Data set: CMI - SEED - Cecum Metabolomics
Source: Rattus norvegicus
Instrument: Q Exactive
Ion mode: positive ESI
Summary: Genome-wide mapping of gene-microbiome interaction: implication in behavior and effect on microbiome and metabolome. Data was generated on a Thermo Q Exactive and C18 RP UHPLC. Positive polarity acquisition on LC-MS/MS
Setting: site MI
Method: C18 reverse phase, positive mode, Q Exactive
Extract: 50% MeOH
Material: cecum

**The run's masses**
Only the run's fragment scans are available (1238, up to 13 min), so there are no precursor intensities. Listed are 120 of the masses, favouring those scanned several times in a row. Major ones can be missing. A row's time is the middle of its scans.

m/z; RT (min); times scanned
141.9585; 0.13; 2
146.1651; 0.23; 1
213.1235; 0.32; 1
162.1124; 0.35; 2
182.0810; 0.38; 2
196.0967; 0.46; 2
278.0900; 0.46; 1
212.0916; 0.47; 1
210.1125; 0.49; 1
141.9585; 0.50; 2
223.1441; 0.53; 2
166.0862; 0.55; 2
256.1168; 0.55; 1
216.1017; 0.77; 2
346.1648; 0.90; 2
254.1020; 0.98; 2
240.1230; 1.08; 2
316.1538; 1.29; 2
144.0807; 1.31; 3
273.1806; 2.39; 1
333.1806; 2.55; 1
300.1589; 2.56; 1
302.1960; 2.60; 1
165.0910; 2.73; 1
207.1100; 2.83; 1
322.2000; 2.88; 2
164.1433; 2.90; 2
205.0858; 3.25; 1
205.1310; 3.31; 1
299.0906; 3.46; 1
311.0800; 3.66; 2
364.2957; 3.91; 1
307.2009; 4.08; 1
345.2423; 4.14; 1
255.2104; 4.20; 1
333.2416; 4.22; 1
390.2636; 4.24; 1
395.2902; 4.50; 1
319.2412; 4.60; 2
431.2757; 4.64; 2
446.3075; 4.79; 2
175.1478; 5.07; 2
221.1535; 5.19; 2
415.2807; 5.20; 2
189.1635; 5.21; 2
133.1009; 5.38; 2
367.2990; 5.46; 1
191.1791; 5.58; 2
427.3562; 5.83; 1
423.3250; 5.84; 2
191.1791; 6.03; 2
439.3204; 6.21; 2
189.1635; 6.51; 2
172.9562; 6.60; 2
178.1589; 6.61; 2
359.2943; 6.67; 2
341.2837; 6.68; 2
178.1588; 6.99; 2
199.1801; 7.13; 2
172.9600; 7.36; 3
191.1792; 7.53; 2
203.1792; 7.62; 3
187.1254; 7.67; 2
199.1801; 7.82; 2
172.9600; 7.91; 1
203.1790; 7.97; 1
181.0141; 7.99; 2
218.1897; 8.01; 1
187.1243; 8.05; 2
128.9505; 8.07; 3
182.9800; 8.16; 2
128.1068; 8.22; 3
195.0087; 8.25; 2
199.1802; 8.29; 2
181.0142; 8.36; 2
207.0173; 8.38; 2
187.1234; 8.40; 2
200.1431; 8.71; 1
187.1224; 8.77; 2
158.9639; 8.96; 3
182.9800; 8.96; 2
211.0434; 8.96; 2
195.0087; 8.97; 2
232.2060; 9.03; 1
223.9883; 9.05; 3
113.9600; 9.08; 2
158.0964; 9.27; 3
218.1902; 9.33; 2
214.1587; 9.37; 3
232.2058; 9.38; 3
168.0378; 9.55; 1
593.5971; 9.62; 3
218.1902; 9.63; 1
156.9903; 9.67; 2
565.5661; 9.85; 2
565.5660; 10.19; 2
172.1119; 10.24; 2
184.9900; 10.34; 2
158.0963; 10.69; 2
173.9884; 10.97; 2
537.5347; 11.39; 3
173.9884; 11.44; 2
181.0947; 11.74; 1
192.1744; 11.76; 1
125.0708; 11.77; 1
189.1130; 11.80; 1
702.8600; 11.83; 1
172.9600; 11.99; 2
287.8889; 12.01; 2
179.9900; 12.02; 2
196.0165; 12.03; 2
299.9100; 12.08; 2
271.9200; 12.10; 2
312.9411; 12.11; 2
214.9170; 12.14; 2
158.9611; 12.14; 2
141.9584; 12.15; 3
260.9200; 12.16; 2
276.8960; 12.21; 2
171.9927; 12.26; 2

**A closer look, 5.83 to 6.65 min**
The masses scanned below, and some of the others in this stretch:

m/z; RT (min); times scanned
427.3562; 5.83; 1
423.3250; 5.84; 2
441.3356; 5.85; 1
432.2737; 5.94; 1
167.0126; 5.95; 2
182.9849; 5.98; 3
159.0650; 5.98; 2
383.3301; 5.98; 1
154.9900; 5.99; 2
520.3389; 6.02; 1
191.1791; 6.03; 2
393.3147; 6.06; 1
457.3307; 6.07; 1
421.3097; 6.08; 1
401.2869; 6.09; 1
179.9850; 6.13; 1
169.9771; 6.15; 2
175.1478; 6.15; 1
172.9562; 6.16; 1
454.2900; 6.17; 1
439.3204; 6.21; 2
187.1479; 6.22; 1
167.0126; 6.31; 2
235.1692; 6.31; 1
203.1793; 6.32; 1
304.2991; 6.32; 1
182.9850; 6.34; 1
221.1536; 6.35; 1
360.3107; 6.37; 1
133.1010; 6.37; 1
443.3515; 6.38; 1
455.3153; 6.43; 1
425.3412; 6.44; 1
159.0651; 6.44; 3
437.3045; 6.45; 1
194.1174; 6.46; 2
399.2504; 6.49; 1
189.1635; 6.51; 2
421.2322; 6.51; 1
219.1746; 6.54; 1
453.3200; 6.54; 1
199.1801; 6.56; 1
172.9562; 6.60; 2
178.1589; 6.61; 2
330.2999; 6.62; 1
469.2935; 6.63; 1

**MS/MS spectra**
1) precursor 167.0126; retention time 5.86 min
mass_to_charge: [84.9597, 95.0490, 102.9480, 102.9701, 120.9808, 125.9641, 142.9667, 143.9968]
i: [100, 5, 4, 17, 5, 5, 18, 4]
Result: Likely inorganic or metal-containing ion.

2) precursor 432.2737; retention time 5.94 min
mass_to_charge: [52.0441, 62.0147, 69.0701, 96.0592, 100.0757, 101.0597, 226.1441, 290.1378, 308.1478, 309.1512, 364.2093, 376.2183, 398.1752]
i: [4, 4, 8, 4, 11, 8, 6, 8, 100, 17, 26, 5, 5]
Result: Tentative composition C25H38NO5+.

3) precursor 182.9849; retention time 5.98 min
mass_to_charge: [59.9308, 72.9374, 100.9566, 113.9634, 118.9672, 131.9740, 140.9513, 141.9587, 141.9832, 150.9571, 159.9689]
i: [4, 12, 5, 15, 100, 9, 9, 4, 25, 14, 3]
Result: Likely inorganic or metal-containing ion.

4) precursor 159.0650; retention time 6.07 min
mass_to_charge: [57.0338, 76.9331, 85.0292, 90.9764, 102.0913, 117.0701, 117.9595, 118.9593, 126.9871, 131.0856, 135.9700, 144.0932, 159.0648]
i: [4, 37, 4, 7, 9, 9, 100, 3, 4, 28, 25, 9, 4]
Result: Likely inorganic or metal-containing ion. A better scan would help confirm this.

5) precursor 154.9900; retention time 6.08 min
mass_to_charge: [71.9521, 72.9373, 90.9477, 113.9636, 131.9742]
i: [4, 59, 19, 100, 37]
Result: Likely inorganic or metal-containing ion.

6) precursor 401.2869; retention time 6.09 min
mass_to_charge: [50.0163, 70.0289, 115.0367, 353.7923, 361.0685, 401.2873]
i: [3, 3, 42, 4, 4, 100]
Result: Ion C20H42NaO6+, likely [M+Na]+ of C20H42O6; structure open. A better scan would help confirm this.

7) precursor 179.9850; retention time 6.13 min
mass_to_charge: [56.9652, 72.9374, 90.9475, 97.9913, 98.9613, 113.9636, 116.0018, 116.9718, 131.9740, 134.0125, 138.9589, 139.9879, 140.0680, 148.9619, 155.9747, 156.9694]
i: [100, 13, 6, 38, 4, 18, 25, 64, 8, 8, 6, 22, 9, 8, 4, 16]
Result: Likely inorganic or metal-containing ion.

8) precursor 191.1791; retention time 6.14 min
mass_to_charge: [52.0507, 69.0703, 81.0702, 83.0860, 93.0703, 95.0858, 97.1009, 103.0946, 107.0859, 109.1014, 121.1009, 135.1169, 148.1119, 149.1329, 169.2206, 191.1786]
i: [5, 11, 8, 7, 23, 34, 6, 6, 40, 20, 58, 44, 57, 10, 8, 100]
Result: Peaks explained: 135.1169 C10H15+, 121.1009 C9H13+, 107.0859 C8H11+, 95.0858 C7H11+. Ion formula C14H23+; adduct and structure open.

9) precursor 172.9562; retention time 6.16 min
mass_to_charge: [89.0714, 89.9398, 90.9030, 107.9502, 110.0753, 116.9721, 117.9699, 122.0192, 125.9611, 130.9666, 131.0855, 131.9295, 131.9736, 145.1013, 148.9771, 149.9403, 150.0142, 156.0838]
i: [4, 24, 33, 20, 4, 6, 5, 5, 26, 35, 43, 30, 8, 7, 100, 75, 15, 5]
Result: Likely inorganic or metal-containing ion.

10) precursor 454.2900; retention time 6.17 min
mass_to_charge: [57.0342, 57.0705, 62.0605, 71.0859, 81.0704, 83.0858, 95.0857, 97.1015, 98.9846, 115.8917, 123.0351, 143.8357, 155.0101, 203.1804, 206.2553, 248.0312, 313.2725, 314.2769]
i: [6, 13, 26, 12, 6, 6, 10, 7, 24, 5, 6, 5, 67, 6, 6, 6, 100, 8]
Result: Level 3: LPE 16:0 | C21H44NO7P | [M+H]+.

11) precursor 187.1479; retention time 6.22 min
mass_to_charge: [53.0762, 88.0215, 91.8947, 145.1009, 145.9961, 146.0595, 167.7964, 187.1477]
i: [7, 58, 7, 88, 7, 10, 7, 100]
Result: Neutral losses: C3H6 to 145.1009. Tentative composition C14H19+.

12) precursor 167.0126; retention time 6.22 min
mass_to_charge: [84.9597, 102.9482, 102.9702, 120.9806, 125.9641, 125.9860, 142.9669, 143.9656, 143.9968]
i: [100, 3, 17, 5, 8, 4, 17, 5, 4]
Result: Likely inorganic or metal-containing ion.

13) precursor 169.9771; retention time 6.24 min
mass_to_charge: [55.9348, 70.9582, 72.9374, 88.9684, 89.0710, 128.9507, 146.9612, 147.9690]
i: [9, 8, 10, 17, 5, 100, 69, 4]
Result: Likely inorganic or metal-containing ion.

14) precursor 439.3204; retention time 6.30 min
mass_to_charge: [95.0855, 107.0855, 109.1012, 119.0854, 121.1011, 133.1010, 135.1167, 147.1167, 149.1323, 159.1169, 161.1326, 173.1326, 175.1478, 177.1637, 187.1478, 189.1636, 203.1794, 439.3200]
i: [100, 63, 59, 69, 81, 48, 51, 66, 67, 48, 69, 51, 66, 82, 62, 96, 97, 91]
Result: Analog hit: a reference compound | CC(=CCCC(C)C1CCC2(C)C3=CCC4C(C)(C)C(=O)CCC4(C)C3CCC12C)C(=O)O | [M+H]+ | delta -16.0313 | -CH4. Likely C29H42O3, observed as [M+H]+. The scaffold is a hypothesis.

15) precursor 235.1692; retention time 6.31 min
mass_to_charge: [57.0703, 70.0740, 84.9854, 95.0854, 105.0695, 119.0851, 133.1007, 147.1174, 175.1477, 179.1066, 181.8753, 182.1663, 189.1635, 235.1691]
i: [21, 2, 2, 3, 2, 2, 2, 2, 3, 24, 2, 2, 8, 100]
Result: Assigned ions: 189.1635 C14H21+, 179.1066 C11H15O2+, 57.0703 C4H9+. Ion formula C15H23O2+; adduct and structure open.

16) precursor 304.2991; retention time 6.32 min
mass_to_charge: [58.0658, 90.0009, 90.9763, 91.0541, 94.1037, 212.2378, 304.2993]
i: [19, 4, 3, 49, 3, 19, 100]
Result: Benzododecinium, CCCCCCCCCCCC[N+](C)(C)Cc1ccccc1 or a close isomer (C21H38N, [M]+). Class: Benzene and substituted derivatives.

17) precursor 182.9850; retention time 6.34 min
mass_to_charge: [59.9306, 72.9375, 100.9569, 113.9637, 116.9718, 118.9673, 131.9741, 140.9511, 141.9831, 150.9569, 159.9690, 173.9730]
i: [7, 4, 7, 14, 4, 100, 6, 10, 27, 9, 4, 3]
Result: Likely inorganic or metal-containing ion.

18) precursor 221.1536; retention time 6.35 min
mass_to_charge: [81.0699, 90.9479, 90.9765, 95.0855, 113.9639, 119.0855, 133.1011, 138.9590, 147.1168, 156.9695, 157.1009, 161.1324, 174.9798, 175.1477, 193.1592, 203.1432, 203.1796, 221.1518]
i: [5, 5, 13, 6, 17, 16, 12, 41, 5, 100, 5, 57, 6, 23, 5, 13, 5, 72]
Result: Neutral losses: H2O to 203.1432, CH2O2 to 175.1477, C2H4O2 to 161.1324. Fragments with one fitting formula: 161.1324 C12H17+, 133.1011 C10H13+, 119.0855 C9H11+, 95.0855 C7H11+, 81.0699 C6H9+. Formula: undetermined. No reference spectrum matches.

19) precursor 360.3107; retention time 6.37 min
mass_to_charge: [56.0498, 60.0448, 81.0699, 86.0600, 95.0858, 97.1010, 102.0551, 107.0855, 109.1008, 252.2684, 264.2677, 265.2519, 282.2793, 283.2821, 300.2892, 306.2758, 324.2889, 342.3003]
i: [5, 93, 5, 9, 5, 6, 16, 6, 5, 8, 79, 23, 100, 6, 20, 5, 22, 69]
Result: Neutral losses: H2O (water) to 342.3003. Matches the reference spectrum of Cer 20:0;O3: C20H41NO4, ion [M+H]+.

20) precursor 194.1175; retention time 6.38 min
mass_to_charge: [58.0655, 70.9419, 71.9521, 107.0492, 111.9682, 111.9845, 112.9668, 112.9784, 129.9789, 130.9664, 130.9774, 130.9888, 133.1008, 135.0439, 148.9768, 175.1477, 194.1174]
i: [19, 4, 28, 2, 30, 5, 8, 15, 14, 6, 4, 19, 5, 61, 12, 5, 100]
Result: Neutral losses: C3H9N to 135.0439. Fragments: 135.0439 C8H7O2+, 133.1008 C10H13+, 58.0655 C3H8N+. Ion C11H16NO2+, likely [M]+ of C11H16NO2; structure open.

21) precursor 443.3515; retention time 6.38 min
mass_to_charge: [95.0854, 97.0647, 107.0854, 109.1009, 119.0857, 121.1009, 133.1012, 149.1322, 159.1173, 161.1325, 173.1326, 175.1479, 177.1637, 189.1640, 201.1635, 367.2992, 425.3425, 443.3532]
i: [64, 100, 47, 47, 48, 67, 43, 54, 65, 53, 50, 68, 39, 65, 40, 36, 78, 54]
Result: Level 3: related to the [M+H]+ ion of 22-Hydoxy-2-hopen-1-one, CC(C)(O)C1CCC2(C)C1CCC1(C)C2CCC2C3(C)C(=O)C=CC(C)(C)C3CCC21C, with +O -CH2 (+1.9793 Da). So [M+H]+ of C29H46O3. The formula is firmer than the structure.

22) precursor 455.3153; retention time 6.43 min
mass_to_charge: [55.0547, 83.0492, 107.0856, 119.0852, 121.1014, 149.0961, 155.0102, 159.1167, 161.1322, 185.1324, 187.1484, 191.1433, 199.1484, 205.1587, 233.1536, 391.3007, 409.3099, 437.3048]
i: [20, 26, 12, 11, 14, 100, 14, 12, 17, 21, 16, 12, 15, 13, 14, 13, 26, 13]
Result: Ion formula C29H43O4+; adduct and structure open.

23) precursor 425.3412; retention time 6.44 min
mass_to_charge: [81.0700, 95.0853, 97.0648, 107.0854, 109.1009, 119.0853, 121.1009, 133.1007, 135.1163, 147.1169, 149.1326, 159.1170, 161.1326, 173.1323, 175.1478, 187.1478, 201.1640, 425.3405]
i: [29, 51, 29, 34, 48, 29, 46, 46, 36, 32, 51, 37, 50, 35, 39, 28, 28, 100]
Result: Elutes with scan 21, and the two masses fit one molecule, C29H46O3, as [M+H]+ there and [M+H-H2O]+ here. The ion is then C29H45O2+.

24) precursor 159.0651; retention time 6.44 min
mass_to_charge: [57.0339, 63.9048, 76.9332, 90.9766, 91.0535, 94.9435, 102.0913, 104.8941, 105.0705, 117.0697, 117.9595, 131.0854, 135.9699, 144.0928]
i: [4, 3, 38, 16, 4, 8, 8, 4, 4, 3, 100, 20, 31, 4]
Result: Likely inorganic or metal-containing ion. A better scan would help confirm this.

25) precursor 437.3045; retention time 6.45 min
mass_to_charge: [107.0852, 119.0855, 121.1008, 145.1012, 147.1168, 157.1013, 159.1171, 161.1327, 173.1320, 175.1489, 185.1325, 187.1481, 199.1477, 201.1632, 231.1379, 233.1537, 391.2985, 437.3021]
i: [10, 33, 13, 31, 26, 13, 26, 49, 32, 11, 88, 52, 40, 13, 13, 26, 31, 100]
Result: Peaks explained: 199.1477 C15H19+, 187.1481 C14H19+, 185.1325 C14H17+, 161.1327 C12H17+. Ion formula C29H41O3+; adduct and structure open.

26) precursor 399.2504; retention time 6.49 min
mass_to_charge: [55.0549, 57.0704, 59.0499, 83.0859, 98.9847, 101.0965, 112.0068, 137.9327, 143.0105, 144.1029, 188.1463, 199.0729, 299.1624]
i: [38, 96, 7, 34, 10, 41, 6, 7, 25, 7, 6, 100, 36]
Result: Ion formula C18H40O7P+; adduct and structure open. Class: Organic phosphoric acids and derivatives.

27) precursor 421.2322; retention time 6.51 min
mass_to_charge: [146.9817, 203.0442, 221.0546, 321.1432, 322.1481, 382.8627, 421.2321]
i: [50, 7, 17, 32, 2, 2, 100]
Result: Assigned product ions: 321.1432 C12H27NaO6P+, 221.0546 C6H15NaO5P+, 146.9817 C2H5NaO4P+. Ion C18H39NaO7P+, likely [M+Na]+ of C18H39O7P; structure open. Class: Organic phosphoric acids and derivatives.
Chance of each structure for C18H39O7P [M+Na]+: Tri(butoxyethyl)phosphate, CCCCOCCOP(=O)(OCCOCCCC)OCCOCCCC 17% | not listed 83%

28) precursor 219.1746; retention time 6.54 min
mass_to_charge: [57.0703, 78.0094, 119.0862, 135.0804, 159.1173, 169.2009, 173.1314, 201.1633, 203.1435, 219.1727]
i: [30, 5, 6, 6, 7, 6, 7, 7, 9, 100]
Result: Ion formula C15H23O+; adduct and structure open.

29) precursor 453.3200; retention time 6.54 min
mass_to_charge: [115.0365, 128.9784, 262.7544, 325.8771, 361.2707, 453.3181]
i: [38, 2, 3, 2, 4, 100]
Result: Ion C24H46NaO6+, likely [M+Na]+ of C24H46O6; structure open. A better scan would help confirm this.

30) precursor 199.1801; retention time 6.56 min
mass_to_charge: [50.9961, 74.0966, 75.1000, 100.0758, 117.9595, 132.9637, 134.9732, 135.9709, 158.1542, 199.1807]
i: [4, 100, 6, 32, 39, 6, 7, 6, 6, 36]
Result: Assigned product ions: 158.1542 C9H20NO+, 100.0758 C5H10NO+, 74.0966 C4H12N+. Ion C11H23N2O+, likely [M+H]+ of C11H22N2O; structure open. Class: Organic carbonic acids and derivatives.
Chance of each structure for C11H22N2O [M+H]+: 3-cyclohexyl-1,1-diethylurea, CCN(CC)C(=O)NC1CCCCC1 35% | not listed 65%

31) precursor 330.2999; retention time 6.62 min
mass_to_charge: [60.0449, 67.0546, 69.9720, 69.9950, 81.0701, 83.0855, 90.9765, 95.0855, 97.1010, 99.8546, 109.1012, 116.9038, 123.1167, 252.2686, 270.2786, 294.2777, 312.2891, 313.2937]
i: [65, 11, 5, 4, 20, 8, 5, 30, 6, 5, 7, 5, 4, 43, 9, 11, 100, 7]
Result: Ion C19H40NO3+, likely [M+H]+ of C19H39NO3; structure open. Class: Sphingolipids.

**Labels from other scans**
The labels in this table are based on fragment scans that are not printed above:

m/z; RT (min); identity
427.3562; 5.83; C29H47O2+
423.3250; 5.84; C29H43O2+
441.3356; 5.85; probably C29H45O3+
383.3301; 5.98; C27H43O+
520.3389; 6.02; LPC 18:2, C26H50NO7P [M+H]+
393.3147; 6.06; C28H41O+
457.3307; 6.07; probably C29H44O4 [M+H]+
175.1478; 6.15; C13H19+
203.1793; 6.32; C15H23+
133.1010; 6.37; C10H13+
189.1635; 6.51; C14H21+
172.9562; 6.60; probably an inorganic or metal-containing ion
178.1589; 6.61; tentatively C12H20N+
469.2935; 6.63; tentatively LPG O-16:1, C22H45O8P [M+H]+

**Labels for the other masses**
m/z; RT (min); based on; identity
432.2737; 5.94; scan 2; tentatively C25H38NO5+
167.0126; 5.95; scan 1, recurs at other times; probably an inorganic or metal-containing ion (perhaps background, or a peak's tail)
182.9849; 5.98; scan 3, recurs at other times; probably an inorganic or metal-containing ion (perhaps background, or a peak's tail)
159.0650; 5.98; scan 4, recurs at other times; probably an inorganic or metal-containing ion (perhaps background, or a peak's tail)
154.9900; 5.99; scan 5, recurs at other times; probably an inorganic or metal-containing ion (perhaps background, or a peak's tail)
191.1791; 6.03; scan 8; C14H23+
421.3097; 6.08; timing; probably [M+H-2H2O]+ of the molecule that gives 457.3307 (C29H44O4)
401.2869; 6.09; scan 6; probably C20H42O6 [M+Na]+
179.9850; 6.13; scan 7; probably an inorganic or metal-containing ion
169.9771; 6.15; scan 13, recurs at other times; probably an inorganic or metal-containing ion (perhaps background, or a peak's tail)
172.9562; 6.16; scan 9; probably an inorganic or metal-containing ion
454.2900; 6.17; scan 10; LPE 16:0, C21H44NO7P [M+H]+
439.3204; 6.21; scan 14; probably C29H42O3 [M+H]+
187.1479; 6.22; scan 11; tentatively C14H19+
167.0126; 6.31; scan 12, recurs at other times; probably an inorganic or metal-containing ion (perhaps background, or a peak's tail)
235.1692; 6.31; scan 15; C15H23O2+
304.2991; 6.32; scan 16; Benzododecinium or an isomer, C21H38N [M]+, usually a lab contaminant
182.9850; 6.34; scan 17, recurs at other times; probably an inorganic or metal-containing ion (perhaps background, or a peak's tail)
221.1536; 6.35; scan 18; unlabelled
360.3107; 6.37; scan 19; putatively Cer 20:0;O3, C20H41NO4 [M+H]+
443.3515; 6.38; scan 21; probably C29H46O3 [M+H]+
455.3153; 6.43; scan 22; C29H43O4+
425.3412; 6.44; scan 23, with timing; probably [M+H-H2O]+ of the molecule that gives 443.3515 (C29H46O3)
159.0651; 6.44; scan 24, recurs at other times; probably an inorganic or metal-containing ion (perhaps background, or a peak's tail)
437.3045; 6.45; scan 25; C29H41O3+
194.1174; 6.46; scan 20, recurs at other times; probably C11H16NO2 [M]+ (perhaps background, or a peak's tail)
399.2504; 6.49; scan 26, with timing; probably [M+H]+ of the molecule that gives 421.2322 (C18H39O7P)
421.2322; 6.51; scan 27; probably C18H39O7P [M+Na]+
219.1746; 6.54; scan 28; C15H23O+
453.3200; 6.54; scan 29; probably C24H46O6 [M+Na]+
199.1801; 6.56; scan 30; probably C11H22N2O [M+H]+
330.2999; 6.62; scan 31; probably C19H39NO3 [M+H]+

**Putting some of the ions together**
- At 6.07 min, 2 masses probably come from one molecule, C29H44O4: 457.3307 [M+H]+ and 421.3097 [M+H-2H2O]+.
- At 6.38 min, 2 masses probably come from one molecule, C29H46O3: 443.3515 [M+H]+ and 425.3412 [M+H-H2O]+.
- At 6.51 min, 2 masses probably come from one molecule, C18H39O7P: 421.2322 [M+Na]+ and 399.2504 [M+H]+.